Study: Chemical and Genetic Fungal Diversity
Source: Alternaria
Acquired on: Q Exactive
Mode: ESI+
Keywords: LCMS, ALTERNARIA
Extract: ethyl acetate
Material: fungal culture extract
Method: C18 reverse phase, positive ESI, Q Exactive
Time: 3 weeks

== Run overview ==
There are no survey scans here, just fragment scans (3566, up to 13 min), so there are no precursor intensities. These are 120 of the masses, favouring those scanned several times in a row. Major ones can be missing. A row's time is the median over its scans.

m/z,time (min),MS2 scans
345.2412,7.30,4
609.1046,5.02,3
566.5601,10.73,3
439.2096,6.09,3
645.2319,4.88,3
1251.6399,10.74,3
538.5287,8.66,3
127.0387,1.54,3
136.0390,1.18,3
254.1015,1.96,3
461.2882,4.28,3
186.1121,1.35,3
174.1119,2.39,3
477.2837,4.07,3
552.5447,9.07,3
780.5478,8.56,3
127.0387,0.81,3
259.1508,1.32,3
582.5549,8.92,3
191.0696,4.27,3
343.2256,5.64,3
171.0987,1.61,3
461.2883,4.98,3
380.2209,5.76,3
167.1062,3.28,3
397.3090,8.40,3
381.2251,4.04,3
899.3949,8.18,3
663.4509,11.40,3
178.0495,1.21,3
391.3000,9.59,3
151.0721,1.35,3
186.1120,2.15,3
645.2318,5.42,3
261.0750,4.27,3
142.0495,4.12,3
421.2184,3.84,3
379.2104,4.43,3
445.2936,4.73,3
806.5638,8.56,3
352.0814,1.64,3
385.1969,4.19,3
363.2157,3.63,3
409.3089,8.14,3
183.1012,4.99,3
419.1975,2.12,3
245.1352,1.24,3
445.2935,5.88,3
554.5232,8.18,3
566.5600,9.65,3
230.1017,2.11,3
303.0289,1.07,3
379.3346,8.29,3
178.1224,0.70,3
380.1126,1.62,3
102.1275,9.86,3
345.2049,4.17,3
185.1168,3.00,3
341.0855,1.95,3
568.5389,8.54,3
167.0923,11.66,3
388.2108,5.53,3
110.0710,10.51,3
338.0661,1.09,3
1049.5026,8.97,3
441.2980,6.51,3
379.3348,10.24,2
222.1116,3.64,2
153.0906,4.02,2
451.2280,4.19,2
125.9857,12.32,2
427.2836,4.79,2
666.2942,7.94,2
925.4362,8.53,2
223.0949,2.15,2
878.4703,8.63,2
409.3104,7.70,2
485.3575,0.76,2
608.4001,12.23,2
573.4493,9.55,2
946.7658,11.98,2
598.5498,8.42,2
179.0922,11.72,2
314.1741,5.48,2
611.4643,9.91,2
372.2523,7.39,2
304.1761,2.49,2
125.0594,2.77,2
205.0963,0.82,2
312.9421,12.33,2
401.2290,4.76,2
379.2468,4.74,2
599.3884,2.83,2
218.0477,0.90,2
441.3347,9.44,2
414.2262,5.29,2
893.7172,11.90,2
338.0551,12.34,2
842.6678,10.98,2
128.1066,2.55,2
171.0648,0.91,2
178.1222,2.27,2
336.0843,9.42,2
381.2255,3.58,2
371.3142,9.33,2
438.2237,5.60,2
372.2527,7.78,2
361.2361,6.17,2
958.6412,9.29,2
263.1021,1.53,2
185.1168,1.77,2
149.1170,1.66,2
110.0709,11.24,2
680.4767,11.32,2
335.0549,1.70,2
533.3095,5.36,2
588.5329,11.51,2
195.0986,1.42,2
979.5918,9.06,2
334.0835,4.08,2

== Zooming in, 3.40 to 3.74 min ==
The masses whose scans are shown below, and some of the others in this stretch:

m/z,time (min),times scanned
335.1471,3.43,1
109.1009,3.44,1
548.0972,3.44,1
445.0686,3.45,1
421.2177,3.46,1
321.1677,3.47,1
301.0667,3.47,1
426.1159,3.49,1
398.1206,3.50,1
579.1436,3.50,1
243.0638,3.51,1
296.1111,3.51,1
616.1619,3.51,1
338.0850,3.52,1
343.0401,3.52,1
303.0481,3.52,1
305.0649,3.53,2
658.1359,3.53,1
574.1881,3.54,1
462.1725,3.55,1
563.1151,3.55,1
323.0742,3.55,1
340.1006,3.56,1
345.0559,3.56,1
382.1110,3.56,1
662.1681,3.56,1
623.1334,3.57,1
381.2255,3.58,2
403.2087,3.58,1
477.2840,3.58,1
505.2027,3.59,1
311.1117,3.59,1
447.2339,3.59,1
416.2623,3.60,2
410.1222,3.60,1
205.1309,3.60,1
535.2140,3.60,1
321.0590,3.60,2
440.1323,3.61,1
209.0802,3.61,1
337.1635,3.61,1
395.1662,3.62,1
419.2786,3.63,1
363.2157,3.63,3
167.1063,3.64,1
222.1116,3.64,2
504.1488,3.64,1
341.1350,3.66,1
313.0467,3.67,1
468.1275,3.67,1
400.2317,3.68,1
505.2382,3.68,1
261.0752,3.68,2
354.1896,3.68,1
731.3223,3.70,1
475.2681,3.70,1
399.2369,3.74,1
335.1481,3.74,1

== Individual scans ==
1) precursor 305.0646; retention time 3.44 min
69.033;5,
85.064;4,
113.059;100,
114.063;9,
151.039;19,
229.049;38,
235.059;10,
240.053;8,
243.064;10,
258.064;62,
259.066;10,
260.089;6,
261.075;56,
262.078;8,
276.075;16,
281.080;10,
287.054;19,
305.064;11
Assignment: Ion C15H13O7+, likely [M+H]+ of C15H12O7; structure open.

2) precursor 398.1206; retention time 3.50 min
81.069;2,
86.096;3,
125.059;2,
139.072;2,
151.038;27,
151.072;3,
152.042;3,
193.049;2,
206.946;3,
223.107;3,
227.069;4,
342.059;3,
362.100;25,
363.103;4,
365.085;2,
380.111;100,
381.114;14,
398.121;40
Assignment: Ion C21H20NO7+, likely [M+H]+ of C21H19NO7; structure open.
Peak formulas, by exact mass:
  398.121: precursor
  380.111: C21H18NO6+
  362.100: C21H16NO5+
  227.069: C14H11O3+
  151.038: C8H7O3+

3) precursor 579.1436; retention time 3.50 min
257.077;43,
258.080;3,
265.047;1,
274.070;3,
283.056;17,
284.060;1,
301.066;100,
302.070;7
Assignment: Composition C28H28NaO12+; not identified further.
Peak formulas, by exact mass:
  301.066: C14H14NaO6+
  283.056: C14H12NaO5+
  257.077: C13H14NaO4+

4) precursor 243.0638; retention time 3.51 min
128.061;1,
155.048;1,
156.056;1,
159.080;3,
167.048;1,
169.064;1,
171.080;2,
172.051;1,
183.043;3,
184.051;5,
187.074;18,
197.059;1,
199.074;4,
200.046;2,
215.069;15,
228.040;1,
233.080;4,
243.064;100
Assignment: Composition C14H11O4+; not identified further. May be an in-source fragment.
Peak formulas, by exact mass:
  243.064: precursor
  215.069: C13H11O3+
  200.046: C12H8O3+•
  199.074: C13H11O2+
  197.059: C13H9O2+
  187.074: C12H11O2+
  184.051: C12H8O2+•
  183.043: C12H7O2+
  171.080: C12H11O+
  169.064: C12H9O+
  167.048: C12H7O+
  159.080: C11H11O+
  155.048: C11H7O+

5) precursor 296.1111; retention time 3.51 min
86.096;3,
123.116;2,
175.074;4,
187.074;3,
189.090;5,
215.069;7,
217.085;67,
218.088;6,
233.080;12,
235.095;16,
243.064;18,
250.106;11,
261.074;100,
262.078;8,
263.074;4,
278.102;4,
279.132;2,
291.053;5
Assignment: Composition C14H18NO6+; not identified further.
Peak formulas, by exact mass:
  278.102: C14H16NO5+
  261.074: C14H13O5+
  250.106: C13H16NO4+
  243.064: C14H11O4+
  235.095: C13H15O4+
  233.080: C13H13O4+
  217.085: C13H13O3+
  215.069: C13H11O3+
  189.090: C12H13O2+

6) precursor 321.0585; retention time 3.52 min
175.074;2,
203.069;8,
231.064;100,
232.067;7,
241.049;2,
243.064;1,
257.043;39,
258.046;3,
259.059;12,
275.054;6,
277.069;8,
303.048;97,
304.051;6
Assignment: Ion C15H13O8+, likely [M+H]+ of C15H12O8; structure open.
Peak formulas, by exact mass:
  303.048: C15H11O7+
  277.069: C14H13O6+
  275.054: C14H11O6+
  259.059: C14H11O5+
  257.043: C14H9O5+
  231.064: C13H11O4+
  203.069: C12H11O3+

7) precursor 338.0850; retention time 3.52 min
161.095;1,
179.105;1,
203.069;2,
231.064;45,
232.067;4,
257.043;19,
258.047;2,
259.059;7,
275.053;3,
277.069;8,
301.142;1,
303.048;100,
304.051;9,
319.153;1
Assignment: [M+NH4]+ of C15H12O8; a weak lead is alternarian acid, COc1cc(O)c(C(=O)O)c(-c2c(C)cc(C(=O)O)oc2=O)c1 or something close to it.
Peak formulas, by exact mass:
  303.048: C15H11O7+
  277.069: C14H13O6+
  259.059: C14H11O5+
  257.043: C14H9O5+
  231.064: C13H11O4+
Possible structures for C15H12O8 [M+NH4]+ (probability):
  alternarian acid, COc1cc(O)c(C(=O)O)c(-c2c(C)cc(C(=O)O)oc2=O)c1 (0.41)
  COc1cc(O)cc(-c2c(C)cc(C(=O)O)oc2=O)c1C(=O)O (0.06)
  COc1cc(O)c2c(=O)oc(C(=O)O)c(C(C)=CC(=O)O)c2c1 (0.05)
  COc1cc(O)c(C(=O)O)c(-c2c(C)cc(=O)oc2C(=O)O)c1 (0.03)
  something else (0.45)

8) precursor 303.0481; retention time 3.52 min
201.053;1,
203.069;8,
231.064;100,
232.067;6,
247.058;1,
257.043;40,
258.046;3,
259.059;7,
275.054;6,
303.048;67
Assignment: Elutes with scan 7, and the two masses fit one molecule, C15H12O8, as [M+NH4]+ there and [M+H-H2O]+ here. So this ion is probably C15H11O7+.
Peak formulas, by exact mass:
  303.048: precursor
  275.054: C14H11O6+
  259.059: C14H11O5+
  257.043: C14H9O5+
  231.064: C13H11O4+
  203.069: C12H11O3+

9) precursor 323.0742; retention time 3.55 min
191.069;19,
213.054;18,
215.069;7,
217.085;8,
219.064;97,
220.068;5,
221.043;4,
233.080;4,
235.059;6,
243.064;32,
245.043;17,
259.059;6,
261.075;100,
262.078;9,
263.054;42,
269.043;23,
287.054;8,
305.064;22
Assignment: Ion C15H15O8+, likely [M+H]+ of C15H14O8; structure open.
Peak formulas, by exact mass:
  305.064: C15H13O7+
  287.054: C15H11O6+
  269.043: C15H9O5+
  263.054: C13H11O6+
  261.075: C14H13O5+
  259.059: C14H11O5+
  245.043: C13H9O5+
  243.064: C14H11O4+
  235.059: C12H11O5+
  233.080: C13H13O4+
  219.064: C12H11O4+
  217.085: C13H13O3+
  215.069: C13H11O3+
  213.054: C13H9O3+
  191.069: C11H11O3+
Possible structures for C15H14O8 [M+H]+ (probability):
  COc1cc(O)c(C(=O)O)c(C2=CC(=O)OC2(C)CC(=O)O)c1 (0.32)
  COc1cc(O)c2c(c1)C1(CC(=O)O)OC(=O)CC1(C)OC2=O (0.08)
  COc1cc(O)c2c(c1)C(=CC(=O)O)C(C)(CC(=O)O)OC2=O (0.06)
  something else (0.54)

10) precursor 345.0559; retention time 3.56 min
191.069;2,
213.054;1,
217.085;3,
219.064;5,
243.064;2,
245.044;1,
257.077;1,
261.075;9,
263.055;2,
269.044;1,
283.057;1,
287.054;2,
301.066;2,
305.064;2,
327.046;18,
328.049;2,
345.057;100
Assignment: Comes out with scan 9, and together they fit one molecule, C15H14O8, as [M+H]+ there and [M+Na]+ here. The ion is then C15H14NaO8+.
Peak formulas, by exact mass:
  345.057: precursor
  327.046: C15H12NaO7+
  305.064: C15H13O7+
  301.066: C14H14NaO6+
  287.054: C15H11O6+
  283.057: C14H12NaO5+
  269.044: C15H9O5+
  261.075: C14H13O5+
  257.077: C13H14NaO4+
  245.044: C13H9O5+
  243.064: C14H11O4+
  219.064: C12H11O4+
  217.085: C13H13O3+
  213.054: C13H9O3+
  191.069: C11H11O3+
Possible structures for C15H14O8 [M+Na]+ (probability):
  COc1cc(O)c(C(=O)O)c(C2=CC(=O)OC2(C)CC(=O)O)c1 (0.27)
  Altenuic acid IV, COc1cc(O)c(C(=O)O)c(C(=CC(=O)O)C(C)=CC(=O)O)c1 (0.12)
  COc1cc(O)c2c(c1)C(=CC(=O)O)C(C)(CC(=O)O)OC2=O (0.03)
  something else (0.58)

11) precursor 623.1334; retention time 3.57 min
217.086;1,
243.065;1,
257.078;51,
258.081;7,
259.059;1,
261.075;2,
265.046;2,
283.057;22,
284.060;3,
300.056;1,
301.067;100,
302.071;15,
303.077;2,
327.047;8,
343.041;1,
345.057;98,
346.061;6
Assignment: Best ion formula, uncertain: C29H28NaO14+. This ion alone may not settle the call.
Peak formulas, by exact mass:
  345.057: C15H14NaO8+
  327.047: C15H12NaO7+
  301.067: C14H14NaO6+
  283.057: C14H12NaO5+
  257.078: C13H14NaO4+

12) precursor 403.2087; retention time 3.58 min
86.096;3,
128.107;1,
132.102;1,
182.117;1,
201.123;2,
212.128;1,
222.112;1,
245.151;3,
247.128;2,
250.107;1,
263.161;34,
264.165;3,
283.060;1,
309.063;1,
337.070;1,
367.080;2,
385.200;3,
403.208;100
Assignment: Ion C21H32NaO6+, likely [M+Na]+ of C21H32O6; structure open. A better scan would help confirm this.
Peak formulas, by exact mass:
  403.208: precursor
  263.161: C14H24NaO3+
  245.151: C14H22NaO2+
Possible structures for C21H32O6 [M+Na]+ (probability):
  Tricycloalterfurene C, CC(=CC1CC2(C)OC3=C(CC2O1)C(=O)CCC3O)CCC(O)C(C)(C)O (0.11)
  Tricycloalterfurene D, CC(=CC1CC2(C)OC3=C(CC2O1)C(=O)C(O)CC3)CCC(O)C(C)(C)O (0.11)
  CC1CC(=O)C2=C(O1)OC1(C)CCC3(O)C(C)(C)C(O)CC(O)C3(C)C1C2 (0.05)
  something else (0.73)

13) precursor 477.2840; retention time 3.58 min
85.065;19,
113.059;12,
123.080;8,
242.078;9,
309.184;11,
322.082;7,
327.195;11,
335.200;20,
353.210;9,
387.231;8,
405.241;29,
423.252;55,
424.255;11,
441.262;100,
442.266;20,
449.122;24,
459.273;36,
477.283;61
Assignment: Composition C27H41O7+; not identified further.
Peak formulas, by exact mass:
  477.283: precursor
  459.273: C27H39O6+
  441.262: C27H37O5+
  423.252: C27H35O4+
  405.241: C27H33O3+
  387.231: C27H31O2+
  327.195: C21H27O3+
  123.080: C8H11O+
  113.059: C6H9O2+
  85.065: C5H9O+

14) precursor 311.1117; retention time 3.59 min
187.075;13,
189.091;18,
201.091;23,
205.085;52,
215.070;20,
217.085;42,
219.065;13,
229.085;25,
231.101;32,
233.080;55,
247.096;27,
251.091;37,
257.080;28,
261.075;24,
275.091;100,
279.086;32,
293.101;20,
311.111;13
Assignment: Composition C15H19O7+; not identified further.
Peak formulas, by exact mass:
  311.111: precursor
  293.101: C15H17O6+
  279.086: C14H15O6+
  275.091: C15H15O5+
  261.075: C14H13O5+
  257.080: C15H13O4+
  251.091: C13H15O5+
  247.096: C14H15O4+
  233.080: C13H13O4+
  231.101: C14H15O3+
  229.085: C14H13O3+
  219.065: C12H11O4+
  217.085: C13H13O3+
  215.070: C13H11O3+
  205.085: C12H13O3+
  201.091: C13H13O2+
  189.091: C12H13O2+
  187.075: C12H11O2+

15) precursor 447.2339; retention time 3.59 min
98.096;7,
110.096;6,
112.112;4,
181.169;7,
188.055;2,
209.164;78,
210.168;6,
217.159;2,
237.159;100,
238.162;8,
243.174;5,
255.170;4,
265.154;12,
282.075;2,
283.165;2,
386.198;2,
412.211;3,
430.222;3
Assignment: Fragments with one fitting formula: 110.096 C7H12N+, 98.096 C6H12N+.

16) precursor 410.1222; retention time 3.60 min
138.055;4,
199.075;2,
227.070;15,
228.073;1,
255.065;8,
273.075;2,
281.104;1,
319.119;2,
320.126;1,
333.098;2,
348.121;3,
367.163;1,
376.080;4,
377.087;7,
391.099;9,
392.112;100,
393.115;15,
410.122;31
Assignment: Best ion formula, uncertain: C22H20NO7+.
Peak formulas, by exact mass:
  410.122: precursor
  392.112: C22H18NO6+
  255.065: C15H11O4+
  227.070: C14H11O3+
  138.055: C7H8NO2+

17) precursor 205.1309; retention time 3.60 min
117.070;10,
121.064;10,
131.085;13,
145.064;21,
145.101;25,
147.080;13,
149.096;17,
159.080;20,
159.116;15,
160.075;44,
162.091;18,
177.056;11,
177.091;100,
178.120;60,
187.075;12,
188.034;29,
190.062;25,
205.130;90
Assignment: Best ion formula, uncertain: C10H18N2NaO+. A better scan would help confirm this.

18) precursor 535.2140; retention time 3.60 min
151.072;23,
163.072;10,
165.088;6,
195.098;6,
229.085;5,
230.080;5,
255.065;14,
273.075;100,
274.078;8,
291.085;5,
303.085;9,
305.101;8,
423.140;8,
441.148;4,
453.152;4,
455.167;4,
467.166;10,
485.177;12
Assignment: No annotation.

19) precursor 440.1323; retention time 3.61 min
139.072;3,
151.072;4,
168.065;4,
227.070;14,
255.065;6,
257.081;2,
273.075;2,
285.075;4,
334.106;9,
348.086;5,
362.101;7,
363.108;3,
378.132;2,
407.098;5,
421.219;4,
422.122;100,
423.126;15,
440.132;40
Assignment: Best ion formula, uncertain: C23H22NO8+.
Peak formulas, by exact mass:
  440.132: precursor
  422.122: C23H20NO7+
  362.101: C21H16NO5+
  348.086: C20H14NO5+
  334.106: C20H16NO4+
  255.065: C15H11O4+
  227.070: C14H11O3+

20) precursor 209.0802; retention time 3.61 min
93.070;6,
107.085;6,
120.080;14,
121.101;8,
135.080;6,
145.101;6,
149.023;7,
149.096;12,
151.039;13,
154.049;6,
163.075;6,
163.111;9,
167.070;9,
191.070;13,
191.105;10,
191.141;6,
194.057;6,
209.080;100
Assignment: Neutral losses: H2O to 191.070, C2H2O to 167.070, CH2O2 to 163.075, C2H2O3 to 135.080. Fragments with one fitting formula: 154.049 C7H8NO3+, 149.096 C10H13O+, 135.080 C9H11O+, 107.085 C8H11+, 93.070 C7H9+.

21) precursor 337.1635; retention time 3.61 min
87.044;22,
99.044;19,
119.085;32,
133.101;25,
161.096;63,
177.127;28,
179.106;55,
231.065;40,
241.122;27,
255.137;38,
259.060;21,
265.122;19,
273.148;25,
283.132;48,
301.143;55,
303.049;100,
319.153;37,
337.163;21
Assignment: Ion C18H25O6+, likely [M+H]+ of C18H24O6; structure open.
Peak formulas, by exact mass:
  337.163: precursor
  319.153: C18H23O5+
  301.143: C18H21O4+
  283.132: C18H19O3+
  273.148: C17H21O3+
  265.122: C18H17O2+
  255.137: C17H19O2+
  241.122: C16H17O2+
  179.106: C11H15O2+
  177.127: C12H17O+
  161.096: C11H13O+
  133.101: C10H13+
  119.085: C9H11+
  99.044: C5H7O2+
  87.044: C4H7O2+

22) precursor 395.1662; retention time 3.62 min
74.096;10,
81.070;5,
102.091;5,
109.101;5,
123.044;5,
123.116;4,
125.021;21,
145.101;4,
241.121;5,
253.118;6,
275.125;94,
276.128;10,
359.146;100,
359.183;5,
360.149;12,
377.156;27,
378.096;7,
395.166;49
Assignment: Ion C18H28NaO8+, likely [M+Na]+ of C18H28O8; structure open.
Peak formulas, by exact mass:
  395.166: precursor
  377.156: C18H26NaO7+
  275.125: C14H20NaO4+
  241.121: C16H17O2+
  145.101: C11H13+
  125.021: C4H6NaO3+
  123.116: C9H15+
  123.044: C7H7O2+
  109.101: C8H13+
  81.070: C6H9+

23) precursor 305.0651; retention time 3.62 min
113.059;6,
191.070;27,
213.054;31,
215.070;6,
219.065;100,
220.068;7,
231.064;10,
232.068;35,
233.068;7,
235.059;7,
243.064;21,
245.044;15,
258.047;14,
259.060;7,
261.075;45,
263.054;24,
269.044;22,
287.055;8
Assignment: Ion C15H13O7+, likely [M+H]+ of C15H12O7; structure open.
Peak formulas, by exact mass:
  287.055: C15H11O6+
  269.044: C15H9O5+
  263.054: C13H11O6+
  261.075: C14H13O5+
  259.060: C14H11O5+
  245.044: C13H9O5+
  243.064: C14H11O4+
  235.059: C12H11O5+
  231.064: C13H11O4+
  219.065: C12H11O4+
  215.070: C13H11O3+
  213.054: C13H9O3+
  191.070: C11H11O3+

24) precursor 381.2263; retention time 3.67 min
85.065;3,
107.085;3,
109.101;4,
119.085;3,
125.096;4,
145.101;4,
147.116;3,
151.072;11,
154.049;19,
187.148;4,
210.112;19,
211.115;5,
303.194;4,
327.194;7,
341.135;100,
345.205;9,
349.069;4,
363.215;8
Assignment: Elutes with scan 12, and together they fit one molecule, C21H32O6, as [M+Na]+ there and [M+H]+ here. So this ion is probably C21H33O6+.

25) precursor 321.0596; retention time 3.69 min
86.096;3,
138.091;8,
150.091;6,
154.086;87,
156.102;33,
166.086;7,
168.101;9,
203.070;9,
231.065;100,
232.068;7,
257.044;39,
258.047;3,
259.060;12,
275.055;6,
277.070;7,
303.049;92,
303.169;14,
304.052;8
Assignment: [M+H]+ of C15H12O8; a weak lead is alternarian acid, COc1cc(O)c(C(=O)O)c(-c2c(C)cc(C(=O)O)oc2=O)c1 or something close to it.
Peak formulas, by exact mass:
  303.049: C15H11O7+
  277.070: C14H13O6+
  275.055: C14H11O6+
  259.060: C14H11O5+
  257.044: C14H9O5+
  231.065: C13H11O4+
  203.070: C12H11O3+

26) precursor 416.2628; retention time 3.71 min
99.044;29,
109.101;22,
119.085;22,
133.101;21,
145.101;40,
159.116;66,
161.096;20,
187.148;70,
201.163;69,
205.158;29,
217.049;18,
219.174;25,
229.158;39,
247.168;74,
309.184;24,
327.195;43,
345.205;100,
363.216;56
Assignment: Ion C21H38NO7+, likely [M+NH4]+ of C21H34O7; structure open.
Peak formulas, by exact mass:
  363.216: C21H31O5+
  345.205: C21H29O4+
  327.195: C21H27O3+
  219.174: C15H23O+
  217.049: C12H9O4+
  205.158: C14H21O+
  201.163: C15H21+
  187.148: C14H19+
  161.096: C11H13O+
  159.116: C12H15+
  145.101: C11H13+
  133.101: C10H13+
  119.085: C9H11+
  109.101: C8H13+
  99.044: C5H7O2+

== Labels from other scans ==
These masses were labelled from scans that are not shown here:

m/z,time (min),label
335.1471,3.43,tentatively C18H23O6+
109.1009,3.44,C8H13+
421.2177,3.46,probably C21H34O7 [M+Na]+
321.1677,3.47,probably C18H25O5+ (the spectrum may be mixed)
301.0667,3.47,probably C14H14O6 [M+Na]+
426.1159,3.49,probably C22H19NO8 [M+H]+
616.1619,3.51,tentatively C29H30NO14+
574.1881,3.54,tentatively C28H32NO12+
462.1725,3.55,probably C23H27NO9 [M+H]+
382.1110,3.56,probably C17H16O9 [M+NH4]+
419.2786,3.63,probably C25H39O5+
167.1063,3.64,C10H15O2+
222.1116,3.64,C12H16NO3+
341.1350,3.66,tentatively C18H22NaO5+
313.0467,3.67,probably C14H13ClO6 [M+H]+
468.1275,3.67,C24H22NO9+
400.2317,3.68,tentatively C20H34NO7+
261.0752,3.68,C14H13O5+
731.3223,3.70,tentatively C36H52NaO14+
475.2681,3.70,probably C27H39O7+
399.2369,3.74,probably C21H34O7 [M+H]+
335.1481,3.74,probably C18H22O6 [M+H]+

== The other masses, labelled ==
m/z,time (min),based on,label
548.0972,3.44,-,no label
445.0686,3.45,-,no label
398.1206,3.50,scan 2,probably C21H19NO7 [M+H]+
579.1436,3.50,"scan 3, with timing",probably [2M+Na]+ of the molecule that gives 301.0667 (C14H14O6)
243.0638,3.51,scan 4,C14H11O4+
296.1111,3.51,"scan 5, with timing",probably [M+NH4]+ of the molecule that gives 301.0667 (C14H14O6)
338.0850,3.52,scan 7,"tentatively alternarian acid or an isomer, C15H12O8 [M+NH4]+"
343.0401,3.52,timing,probably [M+Na]+ of the molecule that gives 321.0590 (tentatively alternarian acid or an isomer)
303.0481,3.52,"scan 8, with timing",probably [M+H-H2O]+ of the molecule that gives 321.0590 (tentatively alternarian acid or an isomer)
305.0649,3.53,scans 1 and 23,probably C15H12O7 [M+H]+
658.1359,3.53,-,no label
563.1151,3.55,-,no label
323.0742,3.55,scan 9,probably C15H14O8 [M+H]+
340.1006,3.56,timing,probably [M+NH4]+ of the molecule that gives 323.0742 (C15H14O8)
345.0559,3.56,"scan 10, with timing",probably [M+Na]+ of the molecule that gives 323.0742 (C15H14O8)
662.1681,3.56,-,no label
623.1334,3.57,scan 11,tentatively C29H28NaO14+
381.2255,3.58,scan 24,probably C21H32O6 [M+H]+ (the spectrum may be mixed)
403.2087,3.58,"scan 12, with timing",probably [M+Na]+ of the molecule that gives 381.2255 (C21H32O6)
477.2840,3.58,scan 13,C27H41O7+
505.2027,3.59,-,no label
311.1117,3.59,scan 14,C15H19O7+
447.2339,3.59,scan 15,no label
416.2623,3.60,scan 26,probably C21H34O7 [M+NH4]+
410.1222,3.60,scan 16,tentatively C22H20NO7+
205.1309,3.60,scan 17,tentatively C10H18N2NaO+
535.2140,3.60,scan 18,no label
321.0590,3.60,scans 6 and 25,"tentatively alternarian acid or an isomer, C15H12O8 [M+H]+"
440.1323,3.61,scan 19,tentatively C23H22NO8+
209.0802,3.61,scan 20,no label
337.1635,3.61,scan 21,probably C18H24O6 [M+H]+
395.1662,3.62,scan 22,probably C18H28O8 [M+Na]+
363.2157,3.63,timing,probably [M+H-H2O]+ of the molecule that gives 381.2255 (C21H32O6)
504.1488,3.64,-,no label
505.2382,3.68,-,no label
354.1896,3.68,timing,probably [M+NH4]+ of the molecule that gives 337.1635 (C18H24O6)

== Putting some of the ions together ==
- At 3.47 min, 3 masses probably come from one molecule, C14H14O6: 301.0667 [M+Na]+, 296.1111 [M+NH4]+ and 579.1436 [2M+Na]+.
- At 3.55 min, 3 masses probably come from one molecule, C15H14O8: 323.0742 [M+H]+, 345.0559 [M+Na]+ and 340.1006 [M+NH4]+.
- At 3.58 min, 3 masses probably come from one molecule, C21H32O6: 381.2255 [M+H]+, 403.2087 [M+Na]+ and 363.2157 [M+H-H2O]+.
- At 3.60 min, 3 masses probably come from one molecule, tentatively alternarian acid or an isomer (C15H12O8): 321.0590 [M+H]+, 343.0401 [M+Na]+ and 303.0481 [M+H-H2O]+.
- At 3.61 min, 2 masses probably come from one molecule, C18H24O6: 337.1635 [M+H]+ and 354.1896 [M+NH4]+.